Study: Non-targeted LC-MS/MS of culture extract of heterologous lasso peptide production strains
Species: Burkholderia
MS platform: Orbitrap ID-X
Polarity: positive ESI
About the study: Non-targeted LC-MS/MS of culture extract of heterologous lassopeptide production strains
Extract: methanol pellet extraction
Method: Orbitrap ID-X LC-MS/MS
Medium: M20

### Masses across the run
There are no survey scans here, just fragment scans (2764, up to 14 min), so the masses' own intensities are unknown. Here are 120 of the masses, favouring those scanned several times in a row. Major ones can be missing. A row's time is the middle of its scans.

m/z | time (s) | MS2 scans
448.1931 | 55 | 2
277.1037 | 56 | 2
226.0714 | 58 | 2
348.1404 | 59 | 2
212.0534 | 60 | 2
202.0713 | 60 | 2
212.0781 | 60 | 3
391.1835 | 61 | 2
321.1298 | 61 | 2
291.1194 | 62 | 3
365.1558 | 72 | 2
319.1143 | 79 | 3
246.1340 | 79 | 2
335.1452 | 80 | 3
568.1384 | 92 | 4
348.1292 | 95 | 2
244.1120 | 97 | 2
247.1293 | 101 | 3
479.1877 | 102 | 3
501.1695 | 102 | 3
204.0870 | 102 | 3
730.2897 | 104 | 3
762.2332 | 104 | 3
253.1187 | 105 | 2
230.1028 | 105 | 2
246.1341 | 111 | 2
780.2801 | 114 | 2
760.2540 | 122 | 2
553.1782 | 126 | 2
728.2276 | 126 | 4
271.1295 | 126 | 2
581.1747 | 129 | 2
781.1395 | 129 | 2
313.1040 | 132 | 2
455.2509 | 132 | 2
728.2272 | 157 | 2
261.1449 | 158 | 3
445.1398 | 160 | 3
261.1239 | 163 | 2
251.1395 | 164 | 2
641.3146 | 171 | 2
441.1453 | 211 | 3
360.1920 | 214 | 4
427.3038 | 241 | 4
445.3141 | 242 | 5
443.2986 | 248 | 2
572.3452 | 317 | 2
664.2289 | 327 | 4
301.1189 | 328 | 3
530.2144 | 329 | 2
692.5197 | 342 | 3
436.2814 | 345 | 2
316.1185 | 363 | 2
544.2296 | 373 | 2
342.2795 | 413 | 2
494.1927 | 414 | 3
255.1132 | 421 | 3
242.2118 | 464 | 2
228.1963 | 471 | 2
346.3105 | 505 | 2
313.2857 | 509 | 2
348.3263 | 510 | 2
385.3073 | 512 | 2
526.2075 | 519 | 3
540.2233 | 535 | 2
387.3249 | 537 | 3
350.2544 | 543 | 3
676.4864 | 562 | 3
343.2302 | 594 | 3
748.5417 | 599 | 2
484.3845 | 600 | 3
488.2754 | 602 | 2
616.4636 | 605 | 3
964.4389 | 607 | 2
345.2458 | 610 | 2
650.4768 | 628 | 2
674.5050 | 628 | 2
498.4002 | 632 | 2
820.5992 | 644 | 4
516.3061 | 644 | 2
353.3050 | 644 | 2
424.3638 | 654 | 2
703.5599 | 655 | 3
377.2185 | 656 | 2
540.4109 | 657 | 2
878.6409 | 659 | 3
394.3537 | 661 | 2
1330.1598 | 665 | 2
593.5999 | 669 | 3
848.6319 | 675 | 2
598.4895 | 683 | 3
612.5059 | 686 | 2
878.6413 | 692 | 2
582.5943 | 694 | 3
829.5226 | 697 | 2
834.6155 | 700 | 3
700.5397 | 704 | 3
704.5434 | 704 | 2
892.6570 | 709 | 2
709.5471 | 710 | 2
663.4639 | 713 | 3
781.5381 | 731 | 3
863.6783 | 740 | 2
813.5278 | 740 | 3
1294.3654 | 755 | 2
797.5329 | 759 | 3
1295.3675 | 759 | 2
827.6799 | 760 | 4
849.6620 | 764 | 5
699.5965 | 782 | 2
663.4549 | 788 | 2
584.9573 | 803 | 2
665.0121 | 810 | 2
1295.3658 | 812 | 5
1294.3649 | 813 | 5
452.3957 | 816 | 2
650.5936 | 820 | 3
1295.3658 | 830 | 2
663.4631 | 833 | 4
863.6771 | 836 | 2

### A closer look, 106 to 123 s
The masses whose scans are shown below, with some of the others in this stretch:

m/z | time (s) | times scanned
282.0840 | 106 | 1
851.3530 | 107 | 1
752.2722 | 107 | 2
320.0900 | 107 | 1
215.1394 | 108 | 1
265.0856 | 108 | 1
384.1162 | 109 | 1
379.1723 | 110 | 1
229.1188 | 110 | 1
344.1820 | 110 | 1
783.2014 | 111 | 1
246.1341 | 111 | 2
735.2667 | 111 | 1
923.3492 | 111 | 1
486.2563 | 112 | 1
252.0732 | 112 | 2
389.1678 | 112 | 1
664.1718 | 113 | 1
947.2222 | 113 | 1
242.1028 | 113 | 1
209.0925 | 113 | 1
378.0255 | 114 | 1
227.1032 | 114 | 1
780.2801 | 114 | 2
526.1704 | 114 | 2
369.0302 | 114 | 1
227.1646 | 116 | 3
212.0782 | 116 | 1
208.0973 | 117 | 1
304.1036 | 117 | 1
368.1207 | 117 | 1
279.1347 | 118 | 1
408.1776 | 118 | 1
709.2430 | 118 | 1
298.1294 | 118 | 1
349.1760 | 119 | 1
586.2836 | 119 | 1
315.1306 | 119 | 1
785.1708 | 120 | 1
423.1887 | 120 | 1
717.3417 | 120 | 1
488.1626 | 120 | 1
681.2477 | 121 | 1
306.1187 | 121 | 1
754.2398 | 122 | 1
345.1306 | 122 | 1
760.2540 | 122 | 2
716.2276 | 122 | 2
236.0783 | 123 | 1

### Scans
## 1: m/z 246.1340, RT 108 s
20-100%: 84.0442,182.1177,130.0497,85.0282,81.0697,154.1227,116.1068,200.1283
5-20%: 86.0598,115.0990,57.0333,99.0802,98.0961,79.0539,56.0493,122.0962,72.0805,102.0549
Likely formula C11H19NO5 ([M+H]+, ion C11H20NO5+). Class: Carboxylic acids and derivatives.
Peaks:
m/z 56.0493 C3H6N+ (loss of C8H14O5)
m/z 57.0333 C3H5O+ (loss of C8H15NO4)
m/z 72.0805 C4H10N+ (loss of C7H10O5)
m/z 79.0539 C6H7+ (loss of C5H13NO5)
m/z 81.0697 C6H9+ (loss of C5H11NO5)
m/z 84.0442 C4H6NO+ (loss of C7H14O4)
m/z 85.0282 C4H5O2+ (loss of C7H15NO3)
m/z 86.0598 C4H8NO+ (loss of C7H12O4)
m/z 98.0961 C6H12N+ (loss of C5H8O5)
m/z 99.0802 C6H11O+ (loss of C5H9NO4)
m/z 102.0549 C4H8NO2+ (loss of C7H12O3)
m/z 116.1068 C6H14NO+ (loss of C5H6O4)
m/z 122.0962 C8H12N+ (loss of C3H8O5)
m/z 130.0497 C5H8NO3+ (loss of C6H12O2)
m/z 154.1227 C9H16NO+ (loss of C2H4O4)
m/z 182.1177 C10H16NO2+ (loss of CH2O2 + H2O)
m/z 200.1283 C10H18NO3+ (loss of CH2O2)

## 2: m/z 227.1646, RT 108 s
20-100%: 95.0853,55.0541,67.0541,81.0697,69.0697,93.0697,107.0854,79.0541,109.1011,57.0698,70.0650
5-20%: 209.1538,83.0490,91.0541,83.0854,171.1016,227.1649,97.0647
Precursor loses H2O to 209.1538, C4H8 to 171.1016. By mass alone: 171.1016 C9H15O3+, 109.1011 C8H13+, 107.0854 C8H11+, 97.0647 C6H9O+, 95.0853 C7H11+, 93.0697 C7H9+, 83.0854 C6H11+, 83.0490 C5H7O+, 81.0697 C6H9+, 79.0541 C6H7+, 69.0697 C5H9+, 67.0541 C5H7+, 57.0698 C4H9+, 55.0541 C4H7+. No formula scored well. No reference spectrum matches.

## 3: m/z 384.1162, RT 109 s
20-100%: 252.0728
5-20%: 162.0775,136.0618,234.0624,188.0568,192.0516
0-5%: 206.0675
Neutral formula C14H17N5O8 ([M+H]+); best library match S-N6-succinyladenosine, SMILES O=C(O)CC(Nc1ncnc2c1ncn2C1OC(CO)C(O)C1O)C(=O)O.
Peaks:
m/z 136.0618 C5H6N5+ protonated adenine
m/z 162.0775 C7H8N5+
m/z 188.0568 C8H6N5O+ (loss of C6H12O7)
m/z 192.0516 C7H6N5O2+ (loss of C7H12O6)
m/z 206.0675 C8H8N5O2+ (loss of C6H10O6)
m/z 234.0624 C9H8N5O3+ (loss of C5H10O5)
m/z 252.0728 C9H10N5O4+ (piece *n1cnc2c(NC(CC(=O)O)C(=O)O)ncnc21)

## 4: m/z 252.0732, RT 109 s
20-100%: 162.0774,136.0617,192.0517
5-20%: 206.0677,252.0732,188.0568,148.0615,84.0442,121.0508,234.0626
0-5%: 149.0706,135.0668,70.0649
The ion is C9H10N5O4+.
Peaks:
m/z 84.0442 C4H6NO+ (loss of C5H4N4O3)
m/z 121.0508 C5H5N4+ (loss of C4H5NO4)
m/z 136.0617 C5H6N5+ (loss of C4H4O4)
m/z 148.0615 C6H6N5+ (loss of C3H4O4)
m/z 149.0706 C8H9N2O+ (loss of CHN3O3)
m/z 162.0774 C7H8N5+ (loss of C2H2O4)
m/z 188.0568 C8H6N5O+ (loss of CH2O2 + H2O)
m/z 192.0517 C7H6N5O2+ (loss of C2H4O2)
m/z 206.0677 C8H8N5O2+ (loss of CH2O2)
m/z 234.0626 C9H8N5O3+ (loss of H2O)
m/z 252.0732 C9H10N5O4+ (precursor)

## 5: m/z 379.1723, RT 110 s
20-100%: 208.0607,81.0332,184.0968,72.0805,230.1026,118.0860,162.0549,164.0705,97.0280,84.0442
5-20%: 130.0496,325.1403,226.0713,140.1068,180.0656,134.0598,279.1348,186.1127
Precursor loses 3 H2O to 325.1403. By mass alone: 140.1068 C8H14NO+, 130.0496 C5H8NO3+, 118.0860 C5H12NO2+, 84.0442 C4H6NO+, 72.0805 C4H10N+. Commonly read as 84.0442 (glutamate or glutamine fragment), though other structures fit. No formula scored well. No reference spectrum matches.

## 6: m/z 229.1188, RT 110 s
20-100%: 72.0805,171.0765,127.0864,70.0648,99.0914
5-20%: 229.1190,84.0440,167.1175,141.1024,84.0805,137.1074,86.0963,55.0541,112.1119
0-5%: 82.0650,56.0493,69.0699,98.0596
The ion is C10H17N2O4+.
Peaks:
m/z 55.0541 C4H7+ (loss of C6H10N2O4)
m/z 70.0648 C4H8N+ (loss of C6H9NO4)
m/z 72.0805 C4H10N+ (loss of C6H7NO4)
m/z 82.0650 C5H8N+ (loss of C5H9NO4)
m/z 84.0440 C4H6NO+ (loss of C6H11NO3)
m/z 84.0805 C5H10N+ (loss of C5H7NO4)
m/z 86.0963 C5H12N+ (loss of C5H5NO4)
m/z 99.0914 C5H11N2+ (loss of C5H6O4)
m/z 112.1119 C7H14N+ (loss of C3H3NO4)
m/z 127.0864 C6H11N2O+ (loss of C4H6O3)
m/z 137.1074 C8H13N2+ (loss of C2H4O4)
m/z 141.1024 C7H13N2O+ (loss of C3H4O3)
m/z 167.1175 C9H15N2O+ (loss of CH2O3)
m/z 171.0765 C7H11N2O3+ (loss of C3H6O)
m/z 229.1190 C10H17N2O4+ (precursor)

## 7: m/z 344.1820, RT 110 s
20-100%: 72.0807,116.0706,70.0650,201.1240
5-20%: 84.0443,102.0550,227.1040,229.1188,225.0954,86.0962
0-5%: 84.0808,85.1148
Likely formula C15H25N3O6 ([M+H]+, ion C15H26N3O6+). Class: Carboxylic acids and derivatives.
Structure candidates for C15H25N3O6 [M+H]+, most likely first:
38% Val-Glu-Pro, CC(C)C(N)C(=O)NC(CCC(=O)O)C(=O)N1CCCC1C(=O)O
11% Glu-Val-Pro, CC(C)C(NC(=O)C(N)CCC(=O)O)C(=O)N1CCCC1C(=O)O
51% none of these
Peaks:
m/z 70.0650 C4H8N+
m/z 72.0807 C4H10N+
m/z 84.0443 C4H6NO+
m/z 86.0962 C5H12N+
m/z 102.0550 C4H8NO2+
m/z 116.0706 C5H10NO2+
m/z 201.1240 C9H17N2O3+ (loss of C6H9NO3)
m/z 229.1188 C10H17N2O4+ (loss of C5H9NO2)

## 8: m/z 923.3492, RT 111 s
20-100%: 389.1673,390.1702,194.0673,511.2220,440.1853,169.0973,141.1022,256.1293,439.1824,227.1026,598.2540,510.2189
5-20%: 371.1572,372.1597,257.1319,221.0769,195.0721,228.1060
By mass alone: 169.0973 C8H13N2O2+, 141.1022 C7H13N2O+. No formula scored well. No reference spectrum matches.

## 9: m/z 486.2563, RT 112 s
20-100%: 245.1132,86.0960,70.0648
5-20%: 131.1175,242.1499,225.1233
The ion is C21H36N5O8+.
Peaks:
m/z 70.0648 C4H8N+
m/z 86.0960 C5H12N+
m/z 131.1175 C6H15N2O+
m/z 225.1233 C11H17N2O3+
m/z 242.1499 C11H20N3O3+
m/z 245.1132 C10H17N2O5+

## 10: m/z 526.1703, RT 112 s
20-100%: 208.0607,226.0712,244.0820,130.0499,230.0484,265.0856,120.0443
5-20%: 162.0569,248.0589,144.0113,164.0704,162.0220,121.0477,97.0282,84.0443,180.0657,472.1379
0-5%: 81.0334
By mass alone: 130.0499 C5H8NO3+, 97.0282 C5H5O2+, 84.0443 C4H6NO+. No formula scored well. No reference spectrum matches.

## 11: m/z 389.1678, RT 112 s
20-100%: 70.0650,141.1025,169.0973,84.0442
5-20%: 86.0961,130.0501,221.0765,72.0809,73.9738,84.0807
By mass alone: 169.0973 C8H13N2O2+, 141.1025 C7H13N2O+, 130.0501 C5H8NO3+, 86.0961 C5H12N+, 84.0807 C5H10N+, 84.0442 C4H6NO+, 72.0809 C4H10N+, 70.0650 C4H8N+. Commonly read as 84.0442 (glutamate or glutamine fragment), 70.0650 (proline immonium), though other structures fit. Candidate ion formulas, none certain: C15H25N4O8+, score 0.28. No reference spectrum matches.

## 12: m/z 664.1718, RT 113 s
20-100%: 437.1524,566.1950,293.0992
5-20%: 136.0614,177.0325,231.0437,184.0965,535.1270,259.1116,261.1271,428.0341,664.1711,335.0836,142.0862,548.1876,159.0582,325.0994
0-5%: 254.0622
Precursor loses H3PO4 to 566.1950. By mass alone: 142.0862 C7H12NO2+. No formula scored well. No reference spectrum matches.

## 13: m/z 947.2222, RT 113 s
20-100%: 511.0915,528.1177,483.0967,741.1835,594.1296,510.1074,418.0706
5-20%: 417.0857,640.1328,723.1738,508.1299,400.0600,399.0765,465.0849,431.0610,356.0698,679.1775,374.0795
Ion formula probably C44H44NaO22+.
Peaks:
m/z 400.0600 C14H17NaO12+•
m/z 418.0706 C14H19NaO13+•
m/z 431.0610 C20H15O11+
m/z 465.0849 C15H22NaO15+

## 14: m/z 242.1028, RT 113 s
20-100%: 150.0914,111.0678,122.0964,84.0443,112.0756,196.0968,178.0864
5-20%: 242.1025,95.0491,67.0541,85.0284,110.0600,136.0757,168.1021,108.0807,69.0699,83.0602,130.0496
The ion is C11H16NO5+. Class: Carboxylic acids and derivatives.
Peaks:
m/z 67.0541 C5H7+ (loss of C6H9NO5)
m/z 69.0699 C5H9+ (loss of C6H7NO5)
m/z 84.0443 C4H6NO+ (loss of C7H10O4)
m/z 85.0284 C4H5O2+ (loss of C7H11NO3)
m/z 95.0491 C6H7O+ (loss of C5H9NO4)
m/z 108.0807 C7H10N+ (loss of C4H6O5)
m/z 110.0600 C6H8NO+ (loss of C5H8O4)
m/z 112.0756 C6H10NO+ (loss of C5H6O4)
m/z 122.0964 C8H12N+ (loss of C3H4O5)
m/z 130.0496 C5H8NO3+ (loss of C6H8O2)
m/z 136.0757 C8H10NO+ (loss of C3H6O4)
m/z 150.0914 C9H12NO+ (loss of C2H4O4)
m/z 168.1021 C9H14NO2+ (loss of C2H2O3)
m/z 178.0864 C10H12NO2+ (loss of CH2O2 + H2O)
m/z 196.0968 C10H14NO3+ (loss of CH2O2)
m/z 242.1025 C11H16NO5+ (precursor)

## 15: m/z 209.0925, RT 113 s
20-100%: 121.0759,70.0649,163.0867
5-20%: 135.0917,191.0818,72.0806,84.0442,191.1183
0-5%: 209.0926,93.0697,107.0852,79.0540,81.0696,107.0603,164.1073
The ion is C10H13N2O3+.
Peaks:
m/z 70.0649 C4H8N+ (loss of C6H5NO3)
m/z 72.0806 C4H10N+ (loss of C6H3NO3)
m/z 84.0442 C4H6NO+ (loss of C6H7NO2)
m/z 121.0759 C7H9N2+ (loss of C3H4O3)
m/z 135.0917 C8H11N2+ (loss of C2H2O3)
m/z 163.0867 C9H11N2O+ (loss of CH2O2)
m/z 191.0818 C10H11N2O2+ (loss of H2O)
m/z 209.0926 C10H13N2O3+ (precursor)

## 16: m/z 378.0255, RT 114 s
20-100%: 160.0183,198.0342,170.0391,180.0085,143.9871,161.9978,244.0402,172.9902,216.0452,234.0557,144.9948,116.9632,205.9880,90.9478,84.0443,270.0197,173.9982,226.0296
By mass alone: 84.0443 C4H6NO+. Commonly read as 84.0443 (glutamate or glutamine fragment), though other structures fit. No formula scored well. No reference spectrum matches.

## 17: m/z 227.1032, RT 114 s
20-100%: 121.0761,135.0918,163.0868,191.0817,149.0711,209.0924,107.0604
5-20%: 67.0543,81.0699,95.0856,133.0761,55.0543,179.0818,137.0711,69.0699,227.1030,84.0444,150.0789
The ion is C10H15N2O4+.
Peaks:
m/z 55.0543 C4H7+ (loss of C6H8N2O4)
m/z 67.0543 C5H7+ (loss of C5H8N2O4)
m/z 69.0699 C5H9+ (loss of C5H6N2O4)
m/z 81.0699 C6H9+ (loss of C4H6N2O4)
m/z 84.0444 C4H6NO+ (loss of C6H9NO3)
m/z 95.0856 C7H11+ (loss of C3H4N2O4)
m/z 107.0604 C6H7N2+ (loss of C4H8O4)
m/z 121.0761 C7H9N2+ (loss of C3H6O4)
m/z 133.0761 C8H9N2+ (loss of C2H6O4)
m/z 135.0918 C8H11N2+ (loss of C2H4O4)
m/z 137.0711 C7H9N2O+ (loss of C3H6O3)
m/z 149.0711 C8H9N2O+ (loss of C2H6O3)
m/z 163.0868 C9H11N2O+ (loss of CH2O2 + H2O)
m/z 179.0818 C9H11N2O2+ (loss of CH4O2)
m/z 191.0817 C10H11N2O2+ (loss of 2 H2O)
m/z 209.0924 C10H13N2O3+ (loss of H2O)
m/z 227.1030 C10H15N2O4+ (precursor)

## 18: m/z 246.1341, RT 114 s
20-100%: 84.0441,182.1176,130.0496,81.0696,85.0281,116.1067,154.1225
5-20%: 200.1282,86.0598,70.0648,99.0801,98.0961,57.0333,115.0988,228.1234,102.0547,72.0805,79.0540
Likely formula C11H19NO5 ([M+H]+, ion C11H20NO5+).
Peaks:
m/z 57.0333 C3H5O+ (loss of C8H15NO4)
m/z 70.0648 C4H8N+ (loss of C7H12O5)
m/z 72.0805 C4H10N+ (loss of C7H10O5)
m/z 79.0540 C6H7+ (loss of C5H13NO5)
m/z 81.0696 C6H9+ (loss of C5H11NO5)
m/z 84.0441 C4H6NO+ (loss of C7H14O4)
m/z 85.0281 C4H5O2+ (loss of C7H15NO3)
m/z 86.0598 C4H8NO+ (loss of C7H12O4)
m/z 98.0961 C6H12N+ (loss of C5H8O5)
m/z 99.0801 C6H11O+ (loss of C5H9NO4)
m/z 102.0547 C4H8NO2+ (loss of C7H12O3)
m/z 116.1067 C6H14NO+ (loss of C5H6O4)
m/z 130.0496 C5H8NO3+ (loss of C6H12O2)
m/z 154.1225 C9H16NO+ (loss of C2H4O4)
m/z 182.1176 C10H16NO2+ (loss of CH2O2 + H2O)
m/z 200.1282 C10H18NO3+ (loss of CH2O2)
m/z 228.1234 C11H18NO4+ (loss of H2O)

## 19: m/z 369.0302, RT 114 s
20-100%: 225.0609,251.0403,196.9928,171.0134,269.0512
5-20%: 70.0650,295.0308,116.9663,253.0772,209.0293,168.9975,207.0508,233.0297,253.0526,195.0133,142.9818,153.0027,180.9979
By mass alone: 70.0650 C4H8N+. Commonly read as 70.0650 (proline immonium), though other structures fit. No formula scored well. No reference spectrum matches.

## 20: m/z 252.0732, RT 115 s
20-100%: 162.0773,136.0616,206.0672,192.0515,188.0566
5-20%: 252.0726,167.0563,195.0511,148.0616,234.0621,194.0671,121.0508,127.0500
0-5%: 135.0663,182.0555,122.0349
The ion is C9H10N5O4+.
Peaks:
m/z 121.0508 C5H5N4+ (loss of C4H5NO4)
m/z 127.0500 C5H7N2O2+ (loss of C4H3N3O2)
m/z 136.0616 C5H6N5+ (loss of C4H4O4)
m/z 148.0616 C6H6N5+ (loss of C3H4O4)
m/z 162.0773 C7H8N5+ (loss of C2H2O4)
m/z 167.0563 C6H7N4O2+ (loss of C3H3NO2)
m/z 188.0566 C8H6N5O+ (loss of CH2O2 + H2O)
m/z 192.0515 C7H6N5O2+ (loss of C2H4O2)
m/z 194.0671 C7H8N5O2+ (loss of C2H2O2)
m/z 195.0511 C7H7N4O3+ (loss of C2H3NO)
m/z 206.0672 C8H8N5O2+ (loss of CH2O2)
m/z 234.0621 C9H8N5O3+ (loss of H2O)
m/z 252.0726 C9H10N5O4+ (precursor)

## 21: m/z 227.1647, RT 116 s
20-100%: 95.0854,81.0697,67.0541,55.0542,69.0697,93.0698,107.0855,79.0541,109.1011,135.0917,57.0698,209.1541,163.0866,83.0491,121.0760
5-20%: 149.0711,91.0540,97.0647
Level 4: C13H23O3+.
Peaks:
m/z 55.0542 C4H7+ (loss of C9H16O3)
m/z 57.0698 C4H9+ (loss of C9H14O3)
m/z 67.0541 C5H7+ (loss of C8H16O3)
m/z 69.0697 C5H9+ (loss of C8H14O3)
m/z 79.0541 C6H7+ (loss of C7H16O3)
m/z 81.0697 C6H9+ (loss of C7H14O3)
m/z 83.0491 C5H7O+ (loss of C8H16O2)
m/z 91.0540 C7H7+
m/z 93.0698 C7H9+ (loss of C6H14O3)
m/z 95.0854 C7H11+ (loss of C6H12O3)
m/z 97.0647 C6H9O+ (loss of C7H14O2)
m/z 107.0855 C8H11+ (loss of C5H12O3)
m/z 109.1011 C8H13+ (loss of C5H10O3)
m/z 209.1541 C13H21O2+ (loss of H2O)

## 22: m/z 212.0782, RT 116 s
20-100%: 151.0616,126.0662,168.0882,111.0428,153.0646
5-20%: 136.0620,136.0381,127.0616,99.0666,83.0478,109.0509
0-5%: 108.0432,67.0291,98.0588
Likely formula C7H9N5O3 ([M+H]+, ion C7H10N5O3+).
Peaks:
m/z 67.0291 C3H3N2+ (loss of C4H7N3O3)
m/z 109.0509 C4H5N4+ (loss of C3H5NO3)
m/z 111.0428 C4H5N3O+•
m/z 126.0662 C5H8N3O+ (loss of C2H2N2O2)
m/z 127.0616 C4H7N4O+ (loss of C3H3NO2)
m/z 136.0381 C5H4N4O+•
m/z 136.0620 C5H6N5+ (loss of C2H4O3)
m/z 151.0616 C6H7N4O+ (loss of CH3NO2)
m/z 168.0882 C6H10N5O+ (loss of CO2)

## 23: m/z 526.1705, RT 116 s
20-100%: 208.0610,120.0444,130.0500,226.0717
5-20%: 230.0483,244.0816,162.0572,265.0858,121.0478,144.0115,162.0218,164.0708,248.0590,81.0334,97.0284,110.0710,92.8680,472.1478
By mass alone: 130.0500 C5H8NO3+, 110.0710 C5H8N3+, 97.0284 C5H5O2+, 81.0334 C5H5O+. No formula scored well. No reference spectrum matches.

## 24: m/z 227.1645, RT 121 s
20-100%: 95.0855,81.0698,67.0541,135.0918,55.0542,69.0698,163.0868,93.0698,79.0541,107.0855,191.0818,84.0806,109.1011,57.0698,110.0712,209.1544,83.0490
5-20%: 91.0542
Precursor loses H2O to 209.1544. By mass alone: 109.1011 C8H13+, 107.0855 C8H11+, 95.0855 C7H11+, 93.0698 C7H9+, 83.0490 C5H7O+, 81.0698 C6H9+, 79.0541 C6H7+, 69.0698 C5H9+, 67.0541 C5H7+, 57.0698 C4H9+, 55.0542 C4H7+. No formula scored well. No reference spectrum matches.

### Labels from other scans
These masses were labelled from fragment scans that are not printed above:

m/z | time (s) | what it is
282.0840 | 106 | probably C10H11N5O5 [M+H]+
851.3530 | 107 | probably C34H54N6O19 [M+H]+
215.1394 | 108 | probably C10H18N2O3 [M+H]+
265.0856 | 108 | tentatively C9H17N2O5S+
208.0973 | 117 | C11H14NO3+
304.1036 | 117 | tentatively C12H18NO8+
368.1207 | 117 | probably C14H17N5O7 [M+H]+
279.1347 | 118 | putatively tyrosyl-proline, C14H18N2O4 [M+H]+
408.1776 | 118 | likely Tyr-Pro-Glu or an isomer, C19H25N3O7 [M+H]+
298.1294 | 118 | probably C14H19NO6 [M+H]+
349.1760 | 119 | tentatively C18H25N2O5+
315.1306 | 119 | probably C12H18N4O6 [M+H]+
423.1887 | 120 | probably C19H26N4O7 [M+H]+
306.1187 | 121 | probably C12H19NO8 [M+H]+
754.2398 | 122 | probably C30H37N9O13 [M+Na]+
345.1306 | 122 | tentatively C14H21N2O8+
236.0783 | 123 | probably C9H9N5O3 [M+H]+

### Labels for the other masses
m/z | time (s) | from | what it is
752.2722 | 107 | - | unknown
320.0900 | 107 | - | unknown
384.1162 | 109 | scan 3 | putatively S-N6-succinyladenosine, C14H17N5O8 [M+H]+
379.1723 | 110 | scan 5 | unknown
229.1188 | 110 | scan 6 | C10H17N2O4+
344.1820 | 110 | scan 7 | probably C15H25N3O6 [M+H]+
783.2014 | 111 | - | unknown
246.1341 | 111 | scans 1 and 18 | probably C11H19NO5 [M+H]+
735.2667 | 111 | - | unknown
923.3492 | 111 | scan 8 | unknown
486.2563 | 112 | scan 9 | C21H36N5O8+
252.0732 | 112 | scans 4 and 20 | C9H10N5O4+
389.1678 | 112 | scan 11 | unknown
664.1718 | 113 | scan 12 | unknown
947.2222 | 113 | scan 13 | tentatively C44H44NaO22+
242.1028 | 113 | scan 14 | C11H16NO5+
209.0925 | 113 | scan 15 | C10H13N2O3+
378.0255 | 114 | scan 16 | unknown
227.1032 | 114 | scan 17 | C10H15N2O4+
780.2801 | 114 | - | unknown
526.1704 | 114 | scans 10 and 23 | unknown
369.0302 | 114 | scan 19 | unknown
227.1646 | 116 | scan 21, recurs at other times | C13H23O3+ (perhaps background, or a peak's tail)
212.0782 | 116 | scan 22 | probably C7H9N5O3 [M+H]+
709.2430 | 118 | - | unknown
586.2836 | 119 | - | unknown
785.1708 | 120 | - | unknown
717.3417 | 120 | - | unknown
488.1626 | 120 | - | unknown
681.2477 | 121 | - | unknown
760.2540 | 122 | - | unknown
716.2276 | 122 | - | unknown